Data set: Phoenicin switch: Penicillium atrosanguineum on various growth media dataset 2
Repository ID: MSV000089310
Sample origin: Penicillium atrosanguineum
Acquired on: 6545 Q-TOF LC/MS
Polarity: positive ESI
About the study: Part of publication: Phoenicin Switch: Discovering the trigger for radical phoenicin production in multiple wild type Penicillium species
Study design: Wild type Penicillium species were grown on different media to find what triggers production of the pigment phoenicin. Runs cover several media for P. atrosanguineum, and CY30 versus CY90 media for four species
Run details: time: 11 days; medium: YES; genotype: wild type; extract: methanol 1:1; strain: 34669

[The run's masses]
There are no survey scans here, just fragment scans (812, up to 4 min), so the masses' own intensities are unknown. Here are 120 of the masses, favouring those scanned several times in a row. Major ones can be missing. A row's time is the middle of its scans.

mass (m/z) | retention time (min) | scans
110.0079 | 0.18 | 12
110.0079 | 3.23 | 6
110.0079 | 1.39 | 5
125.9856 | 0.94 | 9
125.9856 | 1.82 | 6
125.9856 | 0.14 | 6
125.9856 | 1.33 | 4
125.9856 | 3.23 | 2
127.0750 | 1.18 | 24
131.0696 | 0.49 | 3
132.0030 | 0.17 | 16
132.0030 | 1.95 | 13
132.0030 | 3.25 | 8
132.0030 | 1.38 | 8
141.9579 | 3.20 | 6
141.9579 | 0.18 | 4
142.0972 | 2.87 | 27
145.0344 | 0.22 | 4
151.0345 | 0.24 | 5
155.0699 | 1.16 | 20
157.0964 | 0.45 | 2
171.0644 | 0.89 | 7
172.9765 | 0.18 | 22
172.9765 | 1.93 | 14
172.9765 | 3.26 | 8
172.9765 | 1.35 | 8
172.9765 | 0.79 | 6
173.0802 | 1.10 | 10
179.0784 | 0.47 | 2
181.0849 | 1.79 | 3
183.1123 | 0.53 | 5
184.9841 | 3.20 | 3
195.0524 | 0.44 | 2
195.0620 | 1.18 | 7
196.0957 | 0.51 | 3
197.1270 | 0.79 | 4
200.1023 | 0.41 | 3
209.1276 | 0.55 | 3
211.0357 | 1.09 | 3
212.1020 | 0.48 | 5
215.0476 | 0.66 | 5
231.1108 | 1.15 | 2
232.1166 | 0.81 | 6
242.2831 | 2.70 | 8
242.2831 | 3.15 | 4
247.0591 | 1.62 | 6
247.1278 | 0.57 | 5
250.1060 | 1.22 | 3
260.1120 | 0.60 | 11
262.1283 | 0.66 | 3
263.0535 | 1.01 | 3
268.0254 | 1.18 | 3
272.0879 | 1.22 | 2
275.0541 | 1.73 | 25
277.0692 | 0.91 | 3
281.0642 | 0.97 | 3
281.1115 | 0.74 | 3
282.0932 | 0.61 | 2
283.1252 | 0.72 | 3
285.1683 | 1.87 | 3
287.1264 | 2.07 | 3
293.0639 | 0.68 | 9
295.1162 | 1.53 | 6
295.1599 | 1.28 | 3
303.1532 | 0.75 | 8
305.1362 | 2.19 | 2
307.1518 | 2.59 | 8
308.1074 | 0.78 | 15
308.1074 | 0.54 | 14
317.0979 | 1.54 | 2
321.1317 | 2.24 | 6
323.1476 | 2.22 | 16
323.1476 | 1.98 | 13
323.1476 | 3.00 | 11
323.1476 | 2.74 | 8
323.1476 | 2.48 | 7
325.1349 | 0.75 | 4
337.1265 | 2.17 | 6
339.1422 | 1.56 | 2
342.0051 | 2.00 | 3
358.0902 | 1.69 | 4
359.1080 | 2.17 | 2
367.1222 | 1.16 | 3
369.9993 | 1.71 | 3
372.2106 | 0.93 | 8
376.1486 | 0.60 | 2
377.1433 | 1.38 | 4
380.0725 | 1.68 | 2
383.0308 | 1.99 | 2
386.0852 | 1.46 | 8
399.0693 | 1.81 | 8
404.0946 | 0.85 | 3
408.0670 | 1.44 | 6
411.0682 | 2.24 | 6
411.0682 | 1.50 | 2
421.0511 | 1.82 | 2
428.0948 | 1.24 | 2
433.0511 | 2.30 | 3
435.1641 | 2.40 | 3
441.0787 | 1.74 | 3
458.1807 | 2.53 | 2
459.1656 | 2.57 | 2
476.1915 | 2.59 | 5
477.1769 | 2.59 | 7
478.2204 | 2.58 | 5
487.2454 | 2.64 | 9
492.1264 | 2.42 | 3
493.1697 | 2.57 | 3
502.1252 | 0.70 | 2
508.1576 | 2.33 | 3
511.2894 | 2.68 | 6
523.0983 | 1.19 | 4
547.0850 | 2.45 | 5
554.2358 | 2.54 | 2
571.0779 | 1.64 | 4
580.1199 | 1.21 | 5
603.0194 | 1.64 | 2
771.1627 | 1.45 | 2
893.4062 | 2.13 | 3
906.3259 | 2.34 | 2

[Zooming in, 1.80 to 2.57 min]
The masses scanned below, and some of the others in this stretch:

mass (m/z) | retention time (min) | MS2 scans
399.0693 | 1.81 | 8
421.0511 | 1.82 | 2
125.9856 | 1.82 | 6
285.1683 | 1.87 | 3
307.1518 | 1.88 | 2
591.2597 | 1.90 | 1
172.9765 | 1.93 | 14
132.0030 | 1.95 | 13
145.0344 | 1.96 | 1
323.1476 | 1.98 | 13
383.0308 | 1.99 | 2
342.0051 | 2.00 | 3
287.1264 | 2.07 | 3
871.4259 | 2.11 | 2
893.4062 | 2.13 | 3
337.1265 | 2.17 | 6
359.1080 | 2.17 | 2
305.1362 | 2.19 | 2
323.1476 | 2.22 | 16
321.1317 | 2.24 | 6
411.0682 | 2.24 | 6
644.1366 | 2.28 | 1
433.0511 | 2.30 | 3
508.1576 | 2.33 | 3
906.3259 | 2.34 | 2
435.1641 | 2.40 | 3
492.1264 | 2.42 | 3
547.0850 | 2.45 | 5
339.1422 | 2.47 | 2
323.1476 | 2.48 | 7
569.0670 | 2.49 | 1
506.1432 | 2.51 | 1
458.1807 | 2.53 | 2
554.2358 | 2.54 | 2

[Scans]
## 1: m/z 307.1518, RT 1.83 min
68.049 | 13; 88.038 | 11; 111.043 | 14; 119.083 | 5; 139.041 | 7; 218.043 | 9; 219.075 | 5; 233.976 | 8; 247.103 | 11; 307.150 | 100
Composition C15H24NaO5+; not identified further. Another ion of the same compound would help confirm this.

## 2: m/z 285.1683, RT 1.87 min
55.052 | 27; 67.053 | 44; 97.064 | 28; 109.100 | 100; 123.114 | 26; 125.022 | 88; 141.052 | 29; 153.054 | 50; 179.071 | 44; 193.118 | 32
Composition C15H25O5+; not identified further. (p = 0.91).
Assigned peaks: 67.053 C5H7+ | 97.064 C6H9O+ | 109.100 C8H13+ | 125.022 C6H5O3+ | 153.054 C8H9O3+

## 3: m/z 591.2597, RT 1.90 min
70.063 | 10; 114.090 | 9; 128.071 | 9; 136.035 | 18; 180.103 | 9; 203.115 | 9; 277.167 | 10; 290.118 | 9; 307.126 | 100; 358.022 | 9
Tentative formulas, best first: C30H40N4NaO5S+ 0.18.

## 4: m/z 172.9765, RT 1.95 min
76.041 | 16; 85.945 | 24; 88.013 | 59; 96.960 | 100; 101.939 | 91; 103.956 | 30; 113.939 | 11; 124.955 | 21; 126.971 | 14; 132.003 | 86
Reads as inorganic or metal-containing ion. (p = 0.80)

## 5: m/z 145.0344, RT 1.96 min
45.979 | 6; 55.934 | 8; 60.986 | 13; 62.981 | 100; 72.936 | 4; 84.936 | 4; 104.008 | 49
Reads as inorganic or metal-containing ion. This scan alone may not settle the call. (p = 0.69)

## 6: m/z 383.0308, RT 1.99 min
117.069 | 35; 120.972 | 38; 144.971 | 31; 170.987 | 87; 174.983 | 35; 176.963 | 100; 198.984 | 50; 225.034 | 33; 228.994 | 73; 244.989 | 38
Tentative formulas, best first: C11H16N2O9PS+ 0.19.

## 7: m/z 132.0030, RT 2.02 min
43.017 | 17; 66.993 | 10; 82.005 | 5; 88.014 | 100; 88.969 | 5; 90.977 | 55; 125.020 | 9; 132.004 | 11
Reads as inorganic or metal-containing ion. This scan alone may not settle the call. (p = 0.78)

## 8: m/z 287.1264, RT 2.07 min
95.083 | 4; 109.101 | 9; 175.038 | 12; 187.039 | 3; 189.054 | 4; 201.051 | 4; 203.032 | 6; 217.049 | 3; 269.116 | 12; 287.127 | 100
Composition C17H19O4+; not identified further. (p = 0.99).
Assigned peaks: 95.083 C7H11+ | 109.101 C8H13+ | 175.038 C10H7O3+ | 187.039 C11H7O3+ | 189.054 C11H9O3+ | 203.032 C11H7O4+ | 217.049 C12H9O4+ | 269.116 C17H17O3+ | 287.127 precursor

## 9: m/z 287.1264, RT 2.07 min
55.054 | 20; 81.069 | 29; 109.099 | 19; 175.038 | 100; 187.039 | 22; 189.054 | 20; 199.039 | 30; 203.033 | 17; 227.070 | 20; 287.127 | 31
Composition C17H19O4+; not identified further. (p = 0.99).
Assigned peaks: 55.054 C4H7+ | 81.069 C6H9+ | 109.099 C8H13+ | 175.038 C10H7O3+ | 187.039 C11H7O3+ | 189.054 C11H9O3+ | 199.039 C12H7O3+ | 203.033 C11H7O4+ | 227.070 C14H11O3+ | 287.127 precursor

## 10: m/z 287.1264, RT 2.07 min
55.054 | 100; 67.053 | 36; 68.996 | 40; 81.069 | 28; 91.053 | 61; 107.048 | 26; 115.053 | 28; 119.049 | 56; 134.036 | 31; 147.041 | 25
Composition C17H19O4+; not identified further. (p = 0.91).
Assigned peaks: 55.054 C4H7+ | 67.053 C5H7+ | 68.996 C3HO2+ | 81.069 C6H9+ | 91.053 C7H7+ | 107.048 C7H7O+ | 115.053 C9H7+ | 119.049 C8H7O+

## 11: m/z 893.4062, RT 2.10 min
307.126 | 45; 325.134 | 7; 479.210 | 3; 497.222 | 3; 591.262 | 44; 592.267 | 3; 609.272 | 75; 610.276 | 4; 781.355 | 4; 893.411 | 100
Likely formula C39H62N6O16 ([M+Na]+, ion C39H62N6NaO16+). (p = 0.93).
Candidates for C39H62N6O16 [M+Na]+, with the chance of each: CC(=O)NC(CCCN(O)C(=O)C=C(C)CCOC(=O)C(CCCN(O)C(=O)C=C(C)CCOC(=O)C(CCCN(O)C(=O)C=C(C)CCO)NC(C)=O)NC(C)=O)C(=O)O (in silico), p=0.22 | something else, p=0.78

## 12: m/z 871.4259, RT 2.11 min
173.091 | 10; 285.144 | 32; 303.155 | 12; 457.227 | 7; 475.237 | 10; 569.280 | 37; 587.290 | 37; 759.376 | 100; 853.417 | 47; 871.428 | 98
Appears at about the same time as scan 11, and the two masses fit one molecule, C39H62N6O16, as [M+Na]+ there and [M+H]+ here. That would make the ion C39H63N6O16+.
Assigned peaks: 173.091 C7H13N2O3+ | 853.417 C39H61N6O15+ | 871.428 precursor
Candidates for C39H62N6O16 [M+H]+, with the chance of each: CC(=O)NC(CCCN(O)C(=O)C=C(C)CCOC(=O)C(CCCN(O)C(=O)C=C(C)CCOC(=O)C(CCCN(O)C(=O)C=C(C)CCO)NC(C)=O)NC(C)=O)C(=O)O (in silico), p=0.22 | something else, p=0.78

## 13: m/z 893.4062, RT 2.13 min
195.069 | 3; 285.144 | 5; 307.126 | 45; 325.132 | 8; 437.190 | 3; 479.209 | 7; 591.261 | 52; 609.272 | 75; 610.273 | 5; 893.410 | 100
Likely formula C39H62N6O16 ([M+Na]+, ion C39H62N6NaO16+). (p = 0.92).
Candidates for C39H62N6O16 [M+Na]+, with the chance of each: CC(=O)NC(CCCN(O)C(=O)C=C(C)CCOC(=O)C(CCCN(O)C(=O)C=C(C)CCOC(=O)C(CCCN(O)C(=O)C=C(C)CCO)NC(C)=O)NC(C)=O)C(=O)O (in silico), p=0.22 | something else, p=0.78

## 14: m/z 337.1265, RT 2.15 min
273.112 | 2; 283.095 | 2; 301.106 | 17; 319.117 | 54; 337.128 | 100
Likely formula C17H20O7 ([M+H]+, ion C17H21O7+). This scan alone may not settle the call. (p = 0.81).
Assigned peaks: 301.106 C17H17O5+ | 319.117 C17H19O6+ | 337.128 precursor

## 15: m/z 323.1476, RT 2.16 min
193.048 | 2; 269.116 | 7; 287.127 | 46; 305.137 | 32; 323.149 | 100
Likely formula C17H22O6 ([M+H]+, ion C17H23O6+). (p = 0.87).
Assigned peaks: 269.116 C17H17O3+ | 287.127 C17H19O4+ | 305.137 C17H21O5+ | 323.149 precursor

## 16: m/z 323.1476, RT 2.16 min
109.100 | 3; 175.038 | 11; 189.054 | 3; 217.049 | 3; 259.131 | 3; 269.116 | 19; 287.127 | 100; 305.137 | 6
Likely formula C17H22O6 ([M+H]+, ion C17H23O6+). (p = 0.93).
Assigned peaks: 175.038 C10H7O3+ | 269.116 C17H17O3+ | 287.127 C17H19O4+ | 305.137 C17H21O5+

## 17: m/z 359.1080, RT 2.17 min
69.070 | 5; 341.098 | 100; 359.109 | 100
Elutes with scan 14, and the two masses fit one molecule, C17H20O7, as [M+H]+ there and [M+Na]+ here. So this ion is probably C17H20NaO7+.
Assigned peaks: 69.070 C5H9+ | 341.098 C17H18NaO6+ | 359.109 precursor

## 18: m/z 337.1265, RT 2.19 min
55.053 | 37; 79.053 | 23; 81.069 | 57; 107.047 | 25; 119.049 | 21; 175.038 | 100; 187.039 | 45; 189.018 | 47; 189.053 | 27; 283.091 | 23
Likely formula C17H20O7 ([M+H]+, ion C17H21O7+). (p = 0.92).
Assigned peaks: 55.053 C4H7+ | 79.053 C6H7+ | 81.069 C6H9+ | 107.047 C7H7O+ | 119.049 C8H7O+ | 175.038 C10H7O3+ | 187.039 C11H7O3+ | 189.053 C11H9O3+

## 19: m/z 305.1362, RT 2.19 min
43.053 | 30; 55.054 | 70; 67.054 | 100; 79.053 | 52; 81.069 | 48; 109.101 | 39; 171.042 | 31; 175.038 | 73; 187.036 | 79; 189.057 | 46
Appears at about the same time as scan 15, and together they fit one molecule, C17H22O6, as [M+H]+ there and [M+H-H2O]+ here. That would make the ion C17H21O5+.
Assigned peaks: 43.053 C3H7+ | 55.054 C4H7+ | 67.054 C5H7+ | 79.053 C6H7+ | 81.069 C6H9+ | 109.101 C8H13+ | 171.042 C11H7O2+ | 175.038 C10H7O3+ | 187.036 C11H7O3+

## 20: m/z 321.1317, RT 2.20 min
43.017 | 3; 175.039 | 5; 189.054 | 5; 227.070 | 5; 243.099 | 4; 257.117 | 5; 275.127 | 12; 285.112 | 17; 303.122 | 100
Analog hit: Citrinin | CC1=c2c(C)c(O)c(C(=O)O)c(O)c2=COC1C | [M+H]+ | delta +70.0419 | +C4H6O. Formula C17H20O6, [M+H]+. The link is tentative.
Assigned peaks: 175.039 C10H7O3+ | 189.054 C11H9O3+ | 257.117 C16H17O3+ | 275.127 C16H19O4+ | 285.112 C17H17O4+ | 303.122 C17H19O5+

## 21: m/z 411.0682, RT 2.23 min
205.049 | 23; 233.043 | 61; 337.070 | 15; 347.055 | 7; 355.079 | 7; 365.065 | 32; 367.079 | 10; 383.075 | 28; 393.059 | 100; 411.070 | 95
Likely formula C21H14O9 ([M+H]+, ion C21H15O9+). (p = 0.89).
Assigned peaks: 205.049 C11H9O4+ | 233.043 C12H9O5+ | 337.070 C19H13O6+ | 347.055 C20H11O6+ | 355.079 C19H15O7+ | 365.065 C20H13O7+ | 367.079 C20H15O7+ | 383.075 C20H15O8+ | 393.059 C21H13O8+ | 411.070 precursor

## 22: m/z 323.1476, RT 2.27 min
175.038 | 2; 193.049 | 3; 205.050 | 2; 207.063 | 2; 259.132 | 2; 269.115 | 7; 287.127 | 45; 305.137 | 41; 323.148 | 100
Likely formula C17H22O6 ([M+H]+, ion C17H23O6+). (p = 0.87).
Assigned peaks: 175.038 C10H7O3+ | 193.049 C10H9O4+ | 205.050 C11H9O4+ | 259.132 C16H19O3+ | 269.115 C17H17O3+ | 287.127 C17H19O4+ | 305.137 C17H21O5+ | 323.148 precursor

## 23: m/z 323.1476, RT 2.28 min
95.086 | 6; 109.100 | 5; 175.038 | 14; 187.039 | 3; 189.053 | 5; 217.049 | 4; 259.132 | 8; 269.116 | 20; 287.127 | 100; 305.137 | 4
Likely formula C17H22O6 ([M+H]+, ion C17H23O6+). (p = 0.93).
Assigned peaks: 95.086 C7H11+ | 109.100 C8H13+ | 175.038 C10H7O3+ | 189.053 C11H9O3+ | 259.132 C16H19O3+ | 269.116 C17H17O3+ | 287.127 C17H19O4+ | 305.137 C17H21O5+

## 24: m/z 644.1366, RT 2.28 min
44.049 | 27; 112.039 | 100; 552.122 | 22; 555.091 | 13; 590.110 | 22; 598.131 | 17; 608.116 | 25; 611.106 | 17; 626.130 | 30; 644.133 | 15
Best ion formula, uncertain: C31H27NNaO13+. (p = 0.51).
Assigned peaks: 44.049 C2H6N+ | 112.039 C5H6NO2+ | 598.131 C30H25NNaO11+ | 626.130 C31H25NNaO12+ | 644.133 precursor

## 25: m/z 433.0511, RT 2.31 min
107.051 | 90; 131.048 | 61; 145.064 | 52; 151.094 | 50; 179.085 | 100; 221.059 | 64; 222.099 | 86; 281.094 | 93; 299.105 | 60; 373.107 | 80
Appears at about the same time as scan 21, and together they fit one molecule, C21H14O9, as [M+H]+ there and [M+Na]+ here. So this ion is probably C21H14NaO9+.

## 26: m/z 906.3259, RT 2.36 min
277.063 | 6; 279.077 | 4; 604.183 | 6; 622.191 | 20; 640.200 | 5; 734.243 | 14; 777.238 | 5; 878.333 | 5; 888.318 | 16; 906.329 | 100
Mass differences fit H2O to 888.318, CO to 878.333.

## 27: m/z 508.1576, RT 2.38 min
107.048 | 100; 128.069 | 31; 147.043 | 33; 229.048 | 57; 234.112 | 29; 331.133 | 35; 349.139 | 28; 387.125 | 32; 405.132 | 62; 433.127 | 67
Reads as metal adduct ion. (p = 0.57)

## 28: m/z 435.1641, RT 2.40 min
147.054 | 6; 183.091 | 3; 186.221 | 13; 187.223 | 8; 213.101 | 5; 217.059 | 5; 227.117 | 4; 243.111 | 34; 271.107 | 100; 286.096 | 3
Tentative: Tryptoquivaline Q (C23H22N4O5, [M+H]+), CC1(C)NC2N(C1=O)c1ccccc1C2(O)CC(C(=O)O)n1cnc2ccccc2c1=O, or a close isomer. Class: Organoheterocyclic compounds / Diazanaphthalenes.
Assigned peaks: 147.054 C8H7N2O+ | 213.101 C13H13N2O+ | 217.059 C11H9N2O3+ | 227.117 C14H15N2O+ | 243.111 C14H15N2O2+ | 271.107 C15H15N2O3+ | 286.096 C18H12N3O+

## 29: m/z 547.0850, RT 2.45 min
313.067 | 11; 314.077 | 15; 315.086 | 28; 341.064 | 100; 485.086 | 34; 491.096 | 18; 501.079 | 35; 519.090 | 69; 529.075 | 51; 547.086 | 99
Likely formula C28H18O12 ([M+H]+, ion C28H19O12+). (p = 0.97).
Assigned peaks: 341.064 C18H13O7+ | 485.086 C27H17O9+ | 491.096 C26H19O10+ | 501.079 C27H17O10+ | 519.090 C27H19O11+ | 529.075 C28H17O11+ | 547.086 precursor
Candidates for C28H18O12 [M+H]+, with the chance of each: CC1Cc2cc(O)c3c(c2C(=O)O1)C(=O)C(O)=C(C1=C(O)C(=O)c2c(c(O)cc4c2C(=O)OC(C)C4)C1=O)C3=O, p=0.21 | Bisnorxanthomegnin, CC1Cc2cc3c(c(O)c2C(=O)O1)C(O)=C(C1=C(O)c2c(cc4c(c2O)C(=O)OC(C)C4)C(=O)C1=O)C(=O)C3=O, p=0.16 | O=C1C=C(O)C(=C2C(=O)C(c3c(O)cc(O)c(-c4cc(O)cc(O)c4)c3O)=C2O)C(O)=C1c1cc(O)cc(O)c1, p=0.09 | something else, p=0.54

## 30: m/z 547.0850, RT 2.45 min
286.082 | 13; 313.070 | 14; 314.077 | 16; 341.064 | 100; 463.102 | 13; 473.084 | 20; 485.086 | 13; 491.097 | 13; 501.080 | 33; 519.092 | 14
Likely formula C28H18O12 ([M+H]+, ion C28H19O12+). (p = 0.98).
Assigned peaks: 313.070 C17H13O6+ | 341.064 C18H13O7+ | 463.102 C25H19O9+ | 473.084 C26H17O9+ | 485.086 C27H17O9+ | 491.097 C26H19O10+ | 501.080 C27H17O10+ | 519.092 C27H19O11+

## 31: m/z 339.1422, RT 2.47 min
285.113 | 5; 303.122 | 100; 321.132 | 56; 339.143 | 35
Best ion formula, uncertain: C17H23O7+. Another ion of the same compound would help confirm this. (p = 0.87).
Assigned peaks: 285.113 C17H17O4+ | 303.122 C17H19O5+ | 321.132 C17H21O6+ | 339.143 precursor

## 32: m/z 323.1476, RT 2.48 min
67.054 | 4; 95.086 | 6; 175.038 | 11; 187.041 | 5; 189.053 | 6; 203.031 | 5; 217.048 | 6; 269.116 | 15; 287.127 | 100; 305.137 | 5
Likely formula C17H22O6 ([M+H]+, ion C17H23O6+). (p = 0.91).
Assigned peaks: 95.086 C7H11+ | 175.038 C10H7O3+ | 189.053 C11H9O3+ | 269.116 C17H17O3+ | 287.127 C17H19O4+ | 305.137 C17H21O5+

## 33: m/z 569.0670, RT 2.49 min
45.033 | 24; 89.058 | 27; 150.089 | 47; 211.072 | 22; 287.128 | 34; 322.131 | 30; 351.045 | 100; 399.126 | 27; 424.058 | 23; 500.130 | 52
Elutes with scan 29, and the two masses fit one molecule, C28H18O12, as [M+H]+ there and [M+Na]+ here. That would make the ion C28H18NaO12+.

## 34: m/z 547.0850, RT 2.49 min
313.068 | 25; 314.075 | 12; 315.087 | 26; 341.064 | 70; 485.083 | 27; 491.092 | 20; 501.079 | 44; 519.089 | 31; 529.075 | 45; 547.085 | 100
Likely formula C28H18O12 ([M+H]+, ion C28H19O12+). (p = 0.94).
Assigned peaks: 313.068 C17H13O6+ | 341.064 C18H13O7+ | 485.083 C27H17O9+ | 491.092 C26H19O10+ | 501.079 C27H17O10+ | 519.089 C27H19O11+ | 529.075 C28H17O11+ | 547.085 precursor
Candidates for C28H18O12 [M+H]+, with the chance of each: CC1Cc2cc(O)c3c(c2C(=O)O1)C(=O)C(O)=C(C1=C(O)C(=O)c2c(c(O)cc4c2C(=O)OC(C)C4)C1=O)C3=O, p=0.21 | Bisnorxanthomegnin, CC1Cc2cc3c(c(O)c2C(=O)O1)C(O)=C(C1=C(O)c2c(cc4c(c2O)C(=O)OC(C)C4)C(=O)C1=O)C(=O)C3=O, p=0.16 | O=C1C=C(O)C(=C2C(=O)C(c3c(O)cc(O)c(-c4cc(O)cc(O)c4)c3O)=C2O)C(O)=C1c1cc(O)cc(O)c1, p=0.09 | something else, p=0.54

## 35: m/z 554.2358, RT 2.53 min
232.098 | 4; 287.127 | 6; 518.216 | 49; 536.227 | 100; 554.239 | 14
Tentative formulas, best first: C28H37NNaO9+ 0.51; C30H36NO9+ 0.46. The first would be C28H37NO9 as [M+Na]+. Mass differences fit H2O to 536.227, 2 H2O to 518.216.

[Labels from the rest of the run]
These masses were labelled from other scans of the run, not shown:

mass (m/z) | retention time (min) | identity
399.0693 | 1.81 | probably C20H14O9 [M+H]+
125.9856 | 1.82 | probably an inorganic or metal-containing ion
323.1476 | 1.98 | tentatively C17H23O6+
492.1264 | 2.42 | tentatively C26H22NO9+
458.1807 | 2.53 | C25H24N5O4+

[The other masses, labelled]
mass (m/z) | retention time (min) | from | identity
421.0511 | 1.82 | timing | probably [M+Na]+ of the molecule that gives 399.0693 (C20H14O9)
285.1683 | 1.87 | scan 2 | C15H25O5+
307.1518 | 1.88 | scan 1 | probably C15H24NaO5+
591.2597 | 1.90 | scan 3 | unlabelled
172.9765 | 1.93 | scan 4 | probably an inorganic or metal-containing ion
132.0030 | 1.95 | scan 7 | probably an inorganic or metal-containing ion
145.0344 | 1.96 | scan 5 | probably an inorganic or metal-containing ion
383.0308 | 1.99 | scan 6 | unlabelled
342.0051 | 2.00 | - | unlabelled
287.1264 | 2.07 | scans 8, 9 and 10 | C17H19O4+
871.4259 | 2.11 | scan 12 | probably C39H62N6O16 [M+H]+
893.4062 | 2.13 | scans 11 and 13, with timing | probably [M+Na]+ of the molecule that gives 871.4259 (C39H62N6O16)
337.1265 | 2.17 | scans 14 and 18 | probably C17H20O7 [M+H]+
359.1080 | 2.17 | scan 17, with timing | probably [M+Na]+ of the molecule that gives 337.1265 (C17H20O7)
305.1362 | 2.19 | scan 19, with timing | probably [M+H-H2O]+ of the molecule that gives 323.1476 (C17H22O6)
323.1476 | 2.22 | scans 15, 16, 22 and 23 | probably C17H22O6 [M+H]+
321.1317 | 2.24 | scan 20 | probably C17H20O6 [M+H]+
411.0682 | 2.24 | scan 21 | probably C21H14O9 [M+H]+
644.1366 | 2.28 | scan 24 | tentatively C31H27NNaO13+
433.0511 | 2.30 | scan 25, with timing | probably [M+Na]+ of the molecule that gives 411.0682 (C21H14O9)
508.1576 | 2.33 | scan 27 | probably a metal adduct ion
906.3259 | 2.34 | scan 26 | unlabelled
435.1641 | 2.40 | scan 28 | tentatively Tryptoquivaline Q or an isomer, C23H22N4O5 [M+H]+
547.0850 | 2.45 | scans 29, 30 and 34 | probably C28H18O12 [M+H]+
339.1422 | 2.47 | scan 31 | tentatively C17H23O7+
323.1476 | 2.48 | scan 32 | probably C17H22O6 [M+H]+
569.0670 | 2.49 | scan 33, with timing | probably [M+Na]+ of the molecule that gives 547.0850 (C28H18O12)
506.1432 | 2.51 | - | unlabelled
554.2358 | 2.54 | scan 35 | unlabelled

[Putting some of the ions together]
- At 1.81 min, 2 masses probably come from one molecule, C20H14O9: 399.0693 [M+H]+ and 421.0511 [M+Na]+.
- At 2.11 min, 2 masses probably come from one molecule, C39H62N6O16: 871.4259 [M+H]+ and 893.4062 [M+Na]+.
- At 2.17 min, 2 masses probably come from one molecule, C17H20O7: 337.1265 [M+H]+ and 359.1080 [M+Na]+.
- At 2.22 min, 2 masses probably come from one molecule, C17H22O6: 323.1476 [M+H]+ and 305.1362 [M+H-H2O]+.
- At 2.24 min, 2 masses probably come from one molecule, C21H14O9: 411.0682 [M+H]+ and 433.0511 [M+Na]+.
- At 2.45 min, 2 masses probably come from one molecule, C28H18O12: 547.0850 [M+H]+ and 569.0670 [M+Na]+.